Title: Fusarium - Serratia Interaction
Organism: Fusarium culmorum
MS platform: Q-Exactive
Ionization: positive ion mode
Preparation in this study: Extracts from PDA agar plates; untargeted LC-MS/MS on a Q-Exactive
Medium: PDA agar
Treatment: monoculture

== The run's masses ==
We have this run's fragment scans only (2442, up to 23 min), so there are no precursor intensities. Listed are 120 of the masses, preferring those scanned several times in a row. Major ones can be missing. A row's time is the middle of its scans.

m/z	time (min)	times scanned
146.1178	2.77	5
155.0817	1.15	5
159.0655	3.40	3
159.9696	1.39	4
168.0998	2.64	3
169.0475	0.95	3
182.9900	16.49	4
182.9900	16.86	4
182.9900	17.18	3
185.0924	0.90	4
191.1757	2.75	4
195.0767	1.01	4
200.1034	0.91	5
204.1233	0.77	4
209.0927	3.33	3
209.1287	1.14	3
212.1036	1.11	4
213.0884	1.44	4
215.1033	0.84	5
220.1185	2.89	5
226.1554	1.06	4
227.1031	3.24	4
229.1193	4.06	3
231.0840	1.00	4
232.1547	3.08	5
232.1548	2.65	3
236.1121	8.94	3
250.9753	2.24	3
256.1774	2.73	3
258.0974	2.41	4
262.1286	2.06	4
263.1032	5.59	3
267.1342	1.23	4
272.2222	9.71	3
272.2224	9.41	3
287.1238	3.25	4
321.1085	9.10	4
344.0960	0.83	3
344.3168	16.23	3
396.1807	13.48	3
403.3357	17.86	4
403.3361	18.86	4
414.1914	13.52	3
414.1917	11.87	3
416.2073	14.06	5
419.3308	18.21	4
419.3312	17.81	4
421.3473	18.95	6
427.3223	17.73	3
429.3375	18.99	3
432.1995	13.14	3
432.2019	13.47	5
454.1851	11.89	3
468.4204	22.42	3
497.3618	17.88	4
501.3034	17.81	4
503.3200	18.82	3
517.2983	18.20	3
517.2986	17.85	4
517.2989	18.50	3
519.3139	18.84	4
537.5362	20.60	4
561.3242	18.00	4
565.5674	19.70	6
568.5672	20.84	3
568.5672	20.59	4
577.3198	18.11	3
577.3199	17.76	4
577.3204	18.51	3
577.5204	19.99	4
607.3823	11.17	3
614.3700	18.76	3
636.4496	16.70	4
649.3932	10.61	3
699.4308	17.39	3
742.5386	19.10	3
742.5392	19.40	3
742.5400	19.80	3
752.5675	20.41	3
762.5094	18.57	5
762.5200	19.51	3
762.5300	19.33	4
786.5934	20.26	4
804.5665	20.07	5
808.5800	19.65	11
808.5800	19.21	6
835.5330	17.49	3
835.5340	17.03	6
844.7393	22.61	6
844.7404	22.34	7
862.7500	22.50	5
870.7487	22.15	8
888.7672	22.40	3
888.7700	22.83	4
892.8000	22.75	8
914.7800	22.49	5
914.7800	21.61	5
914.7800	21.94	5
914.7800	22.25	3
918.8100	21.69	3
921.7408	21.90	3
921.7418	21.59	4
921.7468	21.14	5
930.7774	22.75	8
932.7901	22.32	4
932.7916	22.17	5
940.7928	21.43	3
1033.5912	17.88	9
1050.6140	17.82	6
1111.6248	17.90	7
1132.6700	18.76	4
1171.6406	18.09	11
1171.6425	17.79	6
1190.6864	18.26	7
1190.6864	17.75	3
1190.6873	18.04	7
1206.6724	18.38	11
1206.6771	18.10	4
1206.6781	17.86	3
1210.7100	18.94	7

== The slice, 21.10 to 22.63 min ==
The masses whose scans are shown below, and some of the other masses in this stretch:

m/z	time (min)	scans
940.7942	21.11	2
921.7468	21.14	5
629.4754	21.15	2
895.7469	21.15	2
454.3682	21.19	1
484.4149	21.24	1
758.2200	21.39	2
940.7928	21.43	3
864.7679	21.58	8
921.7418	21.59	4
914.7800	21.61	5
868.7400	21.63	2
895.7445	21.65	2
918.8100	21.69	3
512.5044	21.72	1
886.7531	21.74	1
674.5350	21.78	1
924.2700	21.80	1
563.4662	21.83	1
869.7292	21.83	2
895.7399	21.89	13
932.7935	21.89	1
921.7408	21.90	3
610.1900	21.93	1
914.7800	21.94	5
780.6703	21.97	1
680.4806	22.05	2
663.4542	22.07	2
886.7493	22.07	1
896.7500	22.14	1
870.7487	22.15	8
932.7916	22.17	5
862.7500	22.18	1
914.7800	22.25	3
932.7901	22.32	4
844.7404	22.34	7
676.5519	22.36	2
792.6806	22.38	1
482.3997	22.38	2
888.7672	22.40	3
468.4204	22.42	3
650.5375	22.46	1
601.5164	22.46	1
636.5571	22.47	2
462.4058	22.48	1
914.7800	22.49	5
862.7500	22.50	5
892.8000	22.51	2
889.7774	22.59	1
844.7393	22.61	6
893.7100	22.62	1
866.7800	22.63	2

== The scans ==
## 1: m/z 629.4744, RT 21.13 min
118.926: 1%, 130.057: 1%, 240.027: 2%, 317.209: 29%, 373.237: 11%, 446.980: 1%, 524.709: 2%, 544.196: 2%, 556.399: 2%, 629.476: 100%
Tentative composition C37H66NaO6+.
Peaks:
  629.476 = C37H66NaO6+ precursor
  373.237 = C21H34NaO4+
  317.209 = C18H30NaO3+

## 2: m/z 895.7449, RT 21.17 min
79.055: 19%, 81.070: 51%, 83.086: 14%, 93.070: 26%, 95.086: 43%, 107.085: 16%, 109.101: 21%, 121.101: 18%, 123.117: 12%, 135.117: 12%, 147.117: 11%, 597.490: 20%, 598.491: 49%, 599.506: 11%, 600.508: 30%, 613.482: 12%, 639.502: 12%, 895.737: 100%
By mass alone: 147.117 C11H15+, 135.117 C10H15+, 123.117 C9H15+, 121.101 C9H13+, 109.101 C8H13+, 107.085 C8H11+, 95.086 C7H11+, 93.070 C7H9+, 83.086 C6H11+, 81.070 C6H9+, 79.055 C6H7+.

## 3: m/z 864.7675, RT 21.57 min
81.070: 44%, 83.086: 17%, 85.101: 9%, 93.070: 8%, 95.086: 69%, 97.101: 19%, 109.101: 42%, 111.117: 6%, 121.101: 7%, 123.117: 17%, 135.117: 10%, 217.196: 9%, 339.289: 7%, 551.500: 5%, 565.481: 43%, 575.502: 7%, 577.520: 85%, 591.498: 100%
Tentative composition C53H102NO7+.
Peaks:
  591.498 = C37H67O5+
  577.520 = C37H69O4+
  575.502 = C37H67O4+
  565.481 = C35H65O5+
  339.289 = C21H39O3+
  217.196 = C16H25+
  135.117 = C10H15+
  123.117 = C9H15+
  121.101 = C9H13+
  111.117 = C8H15+
  109.101 = C8H13+
  97.101 = C7H13+
  95.086 = C7H11+
  93.070 = C7H9+
  85.101 = C6H13+
  83.086 = C6H11+
  81.070 = C6H9+

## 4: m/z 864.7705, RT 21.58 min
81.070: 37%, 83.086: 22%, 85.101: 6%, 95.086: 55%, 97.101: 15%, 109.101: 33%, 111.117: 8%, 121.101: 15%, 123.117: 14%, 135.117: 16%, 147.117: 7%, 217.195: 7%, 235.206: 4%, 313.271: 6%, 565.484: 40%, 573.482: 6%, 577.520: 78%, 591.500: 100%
Tentative composition C53H102NO7+.
Peaks:
  591.500 = C37H67O5+
  577.520 = C37H69O4+
  565.484 = C35H65O5+
  235.206 = C16H27O+
  217.195 = C16H25+
  147.117 = C11H15+
  135.117 = C10H15+
  123.117 = C9H15+
  121.101 = C9H13+
  111.117 = C8H15+
  109.101 = C8H13+
  97.101 = C7H13+
  95.086 = C7H11+
  85.101 = C6H13+
  83.086 = C6H11+
  81.070 = C6H9+

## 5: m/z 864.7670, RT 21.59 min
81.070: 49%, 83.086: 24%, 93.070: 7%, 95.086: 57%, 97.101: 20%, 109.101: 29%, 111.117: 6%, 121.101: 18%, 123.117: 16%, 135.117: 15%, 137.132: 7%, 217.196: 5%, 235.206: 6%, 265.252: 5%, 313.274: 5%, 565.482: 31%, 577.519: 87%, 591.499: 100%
Tentative composition C53H102NO7+.
Peaks:
  591.499 = C37H67O5+
  577.519 = C37H69O4+
  565.482 = C35H65O5+
  313.274 = C19H37O3+
  265.252 = C18H33O+
  235.206 = C16H27O+
  217.196 = C16H25+
  137.132 = C10H17+
  135.117 = C10H15+
  123.117 = C9H15+
  121.101 = C9H13+
  111.117 = C8H15+
  109.101 = C8H13+
  97.101 = C7H13+
  95.086 = C7H11+
  93.070 = C7H9+
  83.086 = C6H11+
  81.070 = C6H9+

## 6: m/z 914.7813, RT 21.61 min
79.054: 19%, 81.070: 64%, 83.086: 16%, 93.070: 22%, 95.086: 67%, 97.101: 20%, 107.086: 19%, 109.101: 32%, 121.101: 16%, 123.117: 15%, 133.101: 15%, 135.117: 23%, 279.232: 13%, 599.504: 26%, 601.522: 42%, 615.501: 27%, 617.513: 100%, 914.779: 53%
Tentative composition C57H104NO7+.
Peaks:
  914.779 = C57H104NO7+ precursor
  617.513 = C39H69O5+
  615.501 = C39H67O5+
  601.522 = C39H69O4+
  599.504 = C39H67O4+
  279.232 = C18H31O2+
  135.117 = C10H15+
  133.101 = C10H13+
  123.117 = C9H15+
  121.101 = C9H13+
  109.101 = C8H13+
  107.086 = C8H11+
  97.101 = C7H13+
  95.086 = C7H11+
  93.070 = C7H9+
  83.086 = C6H11+
  81.070 = C6H9+
  79.054 = C6H7+

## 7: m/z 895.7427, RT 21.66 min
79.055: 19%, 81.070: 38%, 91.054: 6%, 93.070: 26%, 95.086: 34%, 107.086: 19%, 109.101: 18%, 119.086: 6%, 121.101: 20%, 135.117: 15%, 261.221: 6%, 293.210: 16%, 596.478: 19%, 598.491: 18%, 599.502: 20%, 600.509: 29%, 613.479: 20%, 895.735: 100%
Tentative composition C55H100NaO7+.
Peaks:
  895.735 = C55H100NaO7+ precursor
  613.479 = C37H66NaO5+
  598.491 = C37H67NaO4+•
  596.478 = C37H65NaO4+•
  261.221 = C18H29O+
  135.117 = C10H15+
  121.101 = C9H13+
  119.086 = C9H11+
  109.101 = C8H13+
  107.086 = C8H11+
  95.086 = C7H11+
  93.070 = C7H9+
  91.054 = C7H7+
  81.070 = C6H9+
  79.055 = C6H7+

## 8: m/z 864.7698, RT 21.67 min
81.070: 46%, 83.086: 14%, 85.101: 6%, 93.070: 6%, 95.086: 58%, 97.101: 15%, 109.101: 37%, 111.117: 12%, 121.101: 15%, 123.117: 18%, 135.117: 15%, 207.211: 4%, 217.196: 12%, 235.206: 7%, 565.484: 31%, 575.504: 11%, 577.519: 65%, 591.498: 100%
Tentative composition C53H102NO7+.
Peaks:
  591.498 = C37H67O5+
  577.519 = C37H69O4+
  575.504 = C37H67O4+
  565.484 = C35H65O5+
  235.206 = C16H27O+
  217.196 = C16H25+
  207.211 = C15H27+
  135.117 = C10H15+
  123.117 = C9H15+
  121.101 = C9H13+
  111.117 = C8H15+
  109.101 = C8H13+
  97.101 = C7H13+
  95.086 = C7H11+
  93.070 = C7H9+
  85.101 = C6H13+
  83.086 = C6H11+
  81.070 = C6H9+

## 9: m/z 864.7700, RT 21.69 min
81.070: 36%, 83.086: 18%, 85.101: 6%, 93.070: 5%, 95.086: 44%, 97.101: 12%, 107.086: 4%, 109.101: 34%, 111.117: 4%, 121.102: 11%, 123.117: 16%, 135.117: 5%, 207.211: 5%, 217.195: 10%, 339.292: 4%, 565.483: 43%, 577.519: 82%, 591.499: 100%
Tentative composition C53H102NO7+.
Peaks:
  591.499 = C37H67O5+
  577.519 = C37H69O4+
  565.483 = C35H65O5+
  217.195 = C16H25+
  207.211 = C15H27+
  135.117 = C10H15+
  123.117 = C9H15+
  121.102 = C9H13+
  109.101 = C8H13+
  97.101 = C7H13+
  95.086 = C7H11+
  93.070 = C7H9+
  85.101 = C6H13+
  83.086 = C6H11+
  81.070 = C6H9+

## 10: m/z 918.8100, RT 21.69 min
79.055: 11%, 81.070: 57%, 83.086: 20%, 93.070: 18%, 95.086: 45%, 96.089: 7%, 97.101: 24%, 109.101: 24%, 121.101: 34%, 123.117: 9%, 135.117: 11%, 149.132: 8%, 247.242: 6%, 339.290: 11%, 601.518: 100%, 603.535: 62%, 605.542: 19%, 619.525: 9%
Tentative composition C57H108NO7+.
Peaks:
  603.535 = C39H71O4+
  601.518 = C39H69O4+
  339.290 = C21H39O3+
  247.242 = C18H31+
  149.132 = C11H17+
  135.117 = C10H15+
  123.117 = C9H15+
  121.101 = C9H13+
  109.101 = C8H13+
  97.101 = C7H13+
  95.086 = C7H11+
  93.070 = C7H9+
  83.086 = C6H11+
  81.070 = C6H9+
  79.055 = C6H7+

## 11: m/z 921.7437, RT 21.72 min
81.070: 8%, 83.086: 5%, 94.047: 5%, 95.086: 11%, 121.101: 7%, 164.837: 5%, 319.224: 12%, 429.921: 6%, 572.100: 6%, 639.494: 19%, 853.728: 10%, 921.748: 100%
Tentative composition C57H100NaO7+.

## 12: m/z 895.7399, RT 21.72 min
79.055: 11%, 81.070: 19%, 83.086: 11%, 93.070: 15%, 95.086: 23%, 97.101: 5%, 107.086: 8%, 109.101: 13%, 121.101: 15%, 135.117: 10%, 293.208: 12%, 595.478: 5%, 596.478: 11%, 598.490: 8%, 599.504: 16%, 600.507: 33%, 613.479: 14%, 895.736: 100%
Tentative composition C55H100NaO7+.
Peaks:
  895.736 = C55H100NaO7+ precursor
  613.479 = C37H66NaO5+
  596.478 = C37H65NaO4+•
  293.208 = C16H30NaO3+
  135.117 = C10H15+
  121.101 = C9H13+
  109.101 = C8H13+
  107.086 = C8H11+
  97.101 = C7H13+
  95.086 = C7H11+
  93.070 = C7H9+
  83.086 = C6H11+
  81.070 = C6H9+
  79.055 = C6H7+

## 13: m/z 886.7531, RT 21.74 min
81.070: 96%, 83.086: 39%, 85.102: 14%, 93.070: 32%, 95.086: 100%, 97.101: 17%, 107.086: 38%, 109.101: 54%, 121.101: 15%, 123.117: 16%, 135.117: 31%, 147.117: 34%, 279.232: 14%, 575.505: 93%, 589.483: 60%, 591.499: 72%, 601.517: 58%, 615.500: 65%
By mass alone: 147.117 C11H15+, 135.117 C10H15+, 123.117 C9H15+, 121.101 C9H13+, 109.101 C8H13+, 107.086 C8H11+, 97.101 C7H13+, 95.086 C7H11+, 93.070 C7H9+, 85.102 C6H13+, 83.086 C6H11+, 81.070 C6H9+. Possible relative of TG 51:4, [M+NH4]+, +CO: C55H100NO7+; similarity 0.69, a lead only.

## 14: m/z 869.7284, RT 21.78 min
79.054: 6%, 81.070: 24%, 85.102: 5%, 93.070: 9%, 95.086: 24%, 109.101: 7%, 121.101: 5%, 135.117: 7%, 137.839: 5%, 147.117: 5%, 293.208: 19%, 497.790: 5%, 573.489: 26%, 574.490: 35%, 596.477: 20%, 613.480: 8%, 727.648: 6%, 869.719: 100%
Tentative composition C55H97O7+. This ion alone may not settle the call. (p = 0.55).
Peaks:
  869.719 = C55H97O7+ precursor
  727.648 = C44H87O7+
  573.489 = C37H65O4+
  147.117 = C11H15+
  135.117 = C10H15+
  121.101 = C9H13+
  109.101 = C8H13+
  95.086 = C7H11+
  93.070 = C7H9+
  85.102 = C6H13+
  81.070 = C6H9+
  79.054 = C6H7+

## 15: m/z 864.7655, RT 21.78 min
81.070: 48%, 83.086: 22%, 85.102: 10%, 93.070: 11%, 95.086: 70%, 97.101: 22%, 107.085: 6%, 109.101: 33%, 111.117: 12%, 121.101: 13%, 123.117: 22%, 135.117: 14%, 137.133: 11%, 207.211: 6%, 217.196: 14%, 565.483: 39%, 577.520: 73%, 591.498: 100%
Tentative composition C53H102NO7+.
Peaks:
  591.498 = C37H67O5+
  577.520 = C37H69O4+
  565.483 = C35H65O5+
  217.196 = C16H25+
  207.211 = C15H27+
  137.133 = C10H17+
  135.117 = C10H15+
  123.117 = C9H15+
  121.101 = C9H13+
  111.117 = C8H15+
  109.101 = C8H13+
  107.085 = C8H11+
  97.101 = C7H13+
  95.086 = C7H11+
  93.070 = C7H9+
  85.102 = C6H13+
  83.086 = C6H11+
  81.070 = C6H9+

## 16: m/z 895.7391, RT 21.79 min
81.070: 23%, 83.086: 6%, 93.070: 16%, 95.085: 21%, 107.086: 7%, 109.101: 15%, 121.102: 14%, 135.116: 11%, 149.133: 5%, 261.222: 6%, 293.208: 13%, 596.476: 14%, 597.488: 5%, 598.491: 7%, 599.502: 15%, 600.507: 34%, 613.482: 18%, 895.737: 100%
Tentative composition C55H100NaO7+.
Peaks:
  895.737 = C55H100NaO7+ precursor
  598.491 = C37H67NaO4+•
  596.476 = C37H65NaO4+•
  293.208 = C16H30NaO3+
  261.222 = C18H29O+
  149.133 = C11H17+
  135.116 = C10H15+
  121.102 = C9H13+
  109.101 = C8H13+
  107.086 = C8H11+
  95.085 = C7H11+
  93.070 = C7H9+
  83.086 = C6H11+
  81.070 = C6H9+

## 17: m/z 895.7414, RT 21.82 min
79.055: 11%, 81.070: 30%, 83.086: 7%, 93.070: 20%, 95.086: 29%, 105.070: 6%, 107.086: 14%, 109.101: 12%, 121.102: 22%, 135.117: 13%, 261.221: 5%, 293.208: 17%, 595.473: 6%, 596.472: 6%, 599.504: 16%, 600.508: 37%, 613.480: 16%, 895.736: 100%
Tentative composition C55H100NaO7+.
Peaks:
  895.736 = C55H100NaO7+ precursor
  613.480 = C37H66NaO5+
  595.473 = C37H64NaO4+
  293.208 = C16H30NaO3+
  261.221 = C18H29O+
  135.117 = C10H15+
  121.102 = C9H13+
  109.101 = C8H13+
  107.086 = C8H11+
  105.070 = C8H9+
  95.086 = C7H11+
  93.070 = C7H9+
  83.086 = C6H11+
  81.070 = C6H9+
  79.055 = C6H7+

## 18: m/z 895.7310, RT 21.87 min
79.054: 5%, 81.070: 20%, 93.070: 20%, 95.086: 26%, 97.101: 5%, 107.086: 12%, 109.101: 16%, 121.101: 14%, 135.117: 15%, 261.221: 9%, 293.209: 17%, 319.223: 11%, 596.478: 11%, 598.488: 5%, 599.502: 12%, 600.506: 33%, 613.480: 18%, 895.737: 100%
Tentative composition C55H100NaO7+. (p = 0.69).
Peaks:
  895.737 = C55H100NaO7+ precursor
  613.480 = C37H66NaO5+
  596.478 = C37H65NaO4+•
  319.223 = C18H32NaO3+
  293.209 = C16H30NaO3+
  261.221 = C18H29O+
  135.117 = C10H15+
  121.101 = C9H13+
  109.101 = C8H13+
  107.086 = C8H11+
  97.101 = C7H13+
  95.086 = C7H11+
  93.070 = C7H9+
  81.070 = C6H9+
  79.054 = C6H7+

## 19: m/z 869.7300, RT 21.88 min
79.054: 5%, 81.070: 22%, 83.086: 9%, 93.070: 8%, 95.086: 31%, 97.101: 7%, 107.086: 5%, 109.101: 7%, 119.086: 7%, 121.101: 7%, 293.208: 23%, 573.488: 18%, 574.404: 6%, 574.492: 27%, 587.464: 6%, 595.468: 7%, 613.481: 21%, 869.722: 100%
By mass alone: 121.101 C9H13+, 119.086 C9H11+, 109.101 C8H13+, 107.086 C8H11+, 97.101 C7H13+, 95.086 C7H11+, 93.070 C7H9+, 83.086 C6H11+, 81.070 C6H9+, 79.054 C6H7+.

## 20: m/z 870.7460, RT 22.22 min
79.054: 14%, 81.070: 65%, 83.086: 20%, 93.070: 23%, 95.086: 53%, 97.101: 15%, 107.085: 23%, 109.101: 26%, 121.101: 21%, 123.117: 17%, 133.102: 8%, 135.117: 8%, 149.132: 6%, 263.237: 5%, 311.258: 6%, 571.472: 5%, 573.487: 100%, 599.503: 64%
Tentative composition C55H98NO6+.

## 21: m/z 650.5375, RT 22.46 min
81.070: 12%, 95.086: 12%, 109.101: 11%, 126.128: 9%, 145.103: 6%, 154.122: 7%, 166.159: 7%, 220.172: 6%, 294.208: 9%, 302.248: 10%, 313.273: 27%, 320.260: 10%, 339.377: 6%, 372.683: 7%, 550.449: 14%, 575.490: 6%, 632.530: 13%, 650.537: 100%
Tentative composition C39H72NO6+. (p = 0.65).
Peaks:
  650.537 = C39H72NO6+ precursor
  575.490 = C36H65NO4+•
  550.449 = C33H60NO5+
  320.260 = C20H34NO2+
  313.273 = C19H37O3+
  302.248 = C20H32NO+
  166.159 = C11H20N+
  154.122 = C9H16NO+
  109.101 = C8H13+
  95.086 = C7H11+
  81.070 = C6H9+

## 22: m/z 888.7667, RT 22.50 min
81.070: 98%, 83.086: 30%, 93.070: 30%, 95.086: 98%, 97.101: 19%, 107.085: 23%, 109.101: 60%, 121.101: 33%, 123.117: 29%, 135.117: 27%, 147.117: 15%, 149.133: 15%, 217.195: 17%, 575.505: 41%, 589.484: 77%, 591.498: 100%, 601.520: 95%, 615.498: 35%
Tentative composition C55H102NO7+.
Peaks:
  615.498 = C39H67O5+
  601.520 = C39H69O4+
  591.498 = C37H67O5+
  589.484 = C37H65O5+
  575.505 = C37H67O4+
  217.195 = C16H25+
  149.133 = C11H17+
  147.117 = C11H15+
  135.117 = C10H15+
  123.117 = C9H15+
  121.101 = C9H13+
  109.101 = C8H13+
  107.085 = C8H11+
  97.101 = C7H13+
  95.086 = C7H11+
  93.070 = C7H9+
  83.086 = C6H11+
  81.070 = C6H9+

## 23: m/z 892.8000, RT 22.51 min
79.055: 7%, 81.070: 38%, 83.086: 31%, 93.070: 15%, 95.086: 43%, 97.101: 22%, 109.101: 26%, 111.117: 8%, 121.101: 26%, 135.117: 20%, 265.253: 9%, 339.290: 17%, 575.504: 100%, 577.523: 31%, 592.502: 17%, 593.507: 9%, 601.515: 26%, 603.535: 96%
Tentative composition C55H106NO7+.
Peaks:
  603.535 = C39H71O4+
  575.504 = C37H67O4+
  339.290 = C21H39O3+
  265.253 = C18H33O+
  135.117 = C10H15+
  121.101 = C9H13+
  111.117 = C8H15+
  109.101 = C8H13+
  97.101 = C7H13+
  95.086 = C7H11+
  93.070 = C7H9+
  83.086 = C6H11+
  81.070 = C6H9+
  79.055 = C6H7+

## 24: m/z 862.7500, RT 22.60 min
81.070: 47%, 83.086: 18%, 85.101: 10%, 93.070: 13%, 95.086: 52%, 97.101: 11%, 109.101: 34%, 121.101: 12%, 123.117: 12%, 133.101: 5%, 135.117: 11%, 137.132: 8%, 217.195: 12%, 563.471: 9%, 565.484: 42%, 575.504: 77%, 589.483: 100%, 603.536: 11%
C53H100NO7+; most likely C53H96O7 as [M+NH4]+. No structure assigned. (p = 0.95). Class: Glycerolipids.
Peaks:
  603.536 = C39H71O4+
  589.483 = C37H65O5+
  575.504 = C37H67O4+
  565.484 = C35H65O5+
  217.195 = C16H25+
  137.132 = C10H17+
  135.117 = C10H15+
  133.101 = C10H13+
  123.117 = C9H15+
  121.101 = C9H13+
  109.101 = C8H13+
  97.101 = C7H13+
  95.086 = C7H11+
  93.070 = C7H9+
  85.101 = C6H13+
  83.086 = C6H11+
  81.070 = C6H9+

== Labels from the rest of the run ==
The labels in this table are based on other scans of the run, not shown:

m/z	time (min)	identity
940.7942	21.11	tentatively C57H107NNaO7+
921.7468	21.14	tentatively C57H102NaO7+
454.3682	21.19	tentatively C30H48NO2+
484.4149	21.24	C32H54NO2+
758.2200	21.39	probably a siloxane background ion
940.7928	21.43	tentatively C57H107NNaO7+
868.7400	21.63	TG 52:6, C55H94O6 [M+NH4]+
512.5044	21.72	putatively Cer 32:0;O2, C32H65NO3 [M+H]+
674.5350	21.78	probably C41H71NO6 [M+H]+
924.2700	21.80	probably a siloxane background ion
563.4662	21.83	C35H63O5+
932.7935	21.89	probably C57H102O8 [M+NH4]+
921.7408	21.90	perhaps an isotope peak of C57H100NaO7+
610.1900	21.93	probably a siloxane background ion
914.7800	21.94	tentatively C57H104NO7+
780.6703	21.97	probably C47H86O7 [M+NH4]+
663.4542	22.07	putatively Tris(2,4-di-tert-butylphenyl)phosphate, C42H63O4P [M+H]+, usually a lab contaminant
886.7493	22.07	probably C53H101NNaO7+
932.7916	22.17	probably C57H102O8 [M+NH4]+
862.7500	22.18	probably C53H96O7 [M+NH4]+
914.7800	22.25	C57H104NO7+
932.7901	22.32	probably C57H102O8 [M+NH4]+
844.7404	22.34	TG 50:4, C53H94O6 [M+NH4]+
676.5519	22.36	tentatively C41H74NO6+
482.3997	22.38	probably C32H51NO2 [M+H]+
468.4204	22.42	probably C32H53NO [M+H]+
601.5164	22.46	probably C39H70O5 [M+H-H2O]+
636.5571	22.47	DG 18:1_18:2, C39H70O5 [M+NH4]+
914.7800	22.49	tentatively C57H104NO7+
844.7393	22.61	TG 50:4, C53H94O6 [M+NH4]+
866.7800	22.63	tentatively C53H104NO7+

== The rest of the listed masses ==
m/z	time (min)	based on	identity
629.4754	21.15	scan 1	tentatively C37H66NaO6+
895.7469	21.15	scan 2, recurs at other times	no label (perhaps background, or a peak's tail)
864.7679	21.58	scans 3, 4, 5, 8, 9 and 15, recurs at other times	tentatively C53H102NO7+ (perhaps background, or a peak's tail)
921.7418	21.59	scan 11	perhaps an isotope peak of C57H100NaO7+
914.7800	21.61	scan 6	tentatively C57H104NO7+
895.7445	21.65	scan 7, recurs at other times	tentatively C55H100NaO7+ (perhaps background, or a peak's tail)
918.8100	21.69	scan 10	tentatively C57H108NO7+
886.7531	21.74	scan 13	no label
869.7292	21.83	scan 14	tentatively C55H97O7+
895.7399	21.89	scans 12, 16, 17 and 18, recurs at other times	tentatively C55H100NaO7+ (perhaps background, or a peak's tail)
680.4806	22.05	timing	probably [M+NH4]+ of the molecule that gives 663.4542 (putatively Tris(2,4-di-tert-butylphenyl)phosphate), usually a lab contaminant
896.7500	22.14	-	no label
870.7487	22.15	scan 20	perhaps an isotope peak of C55H98NO6+
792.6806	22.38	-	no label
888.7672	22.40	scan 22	tentatively C55H102NO7+
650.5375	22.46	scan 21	tentatively C39H72NO6+
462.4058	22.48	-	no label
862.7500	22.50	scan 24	probably C53H96O7 [M+NH4]+
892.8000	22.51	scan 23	tentatively C55H106NO7+
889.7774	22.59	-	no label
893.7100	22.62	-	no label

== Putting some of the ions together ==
- At 22.07 min, 2 masses probably come from one molecule, putatively Tris(2,4-di-tert-butylphenyl)phosphate (C42H63O4P), usually a lab contaminant: 663.4542 [M+H]+ and 680.4806 [M+NH4]+.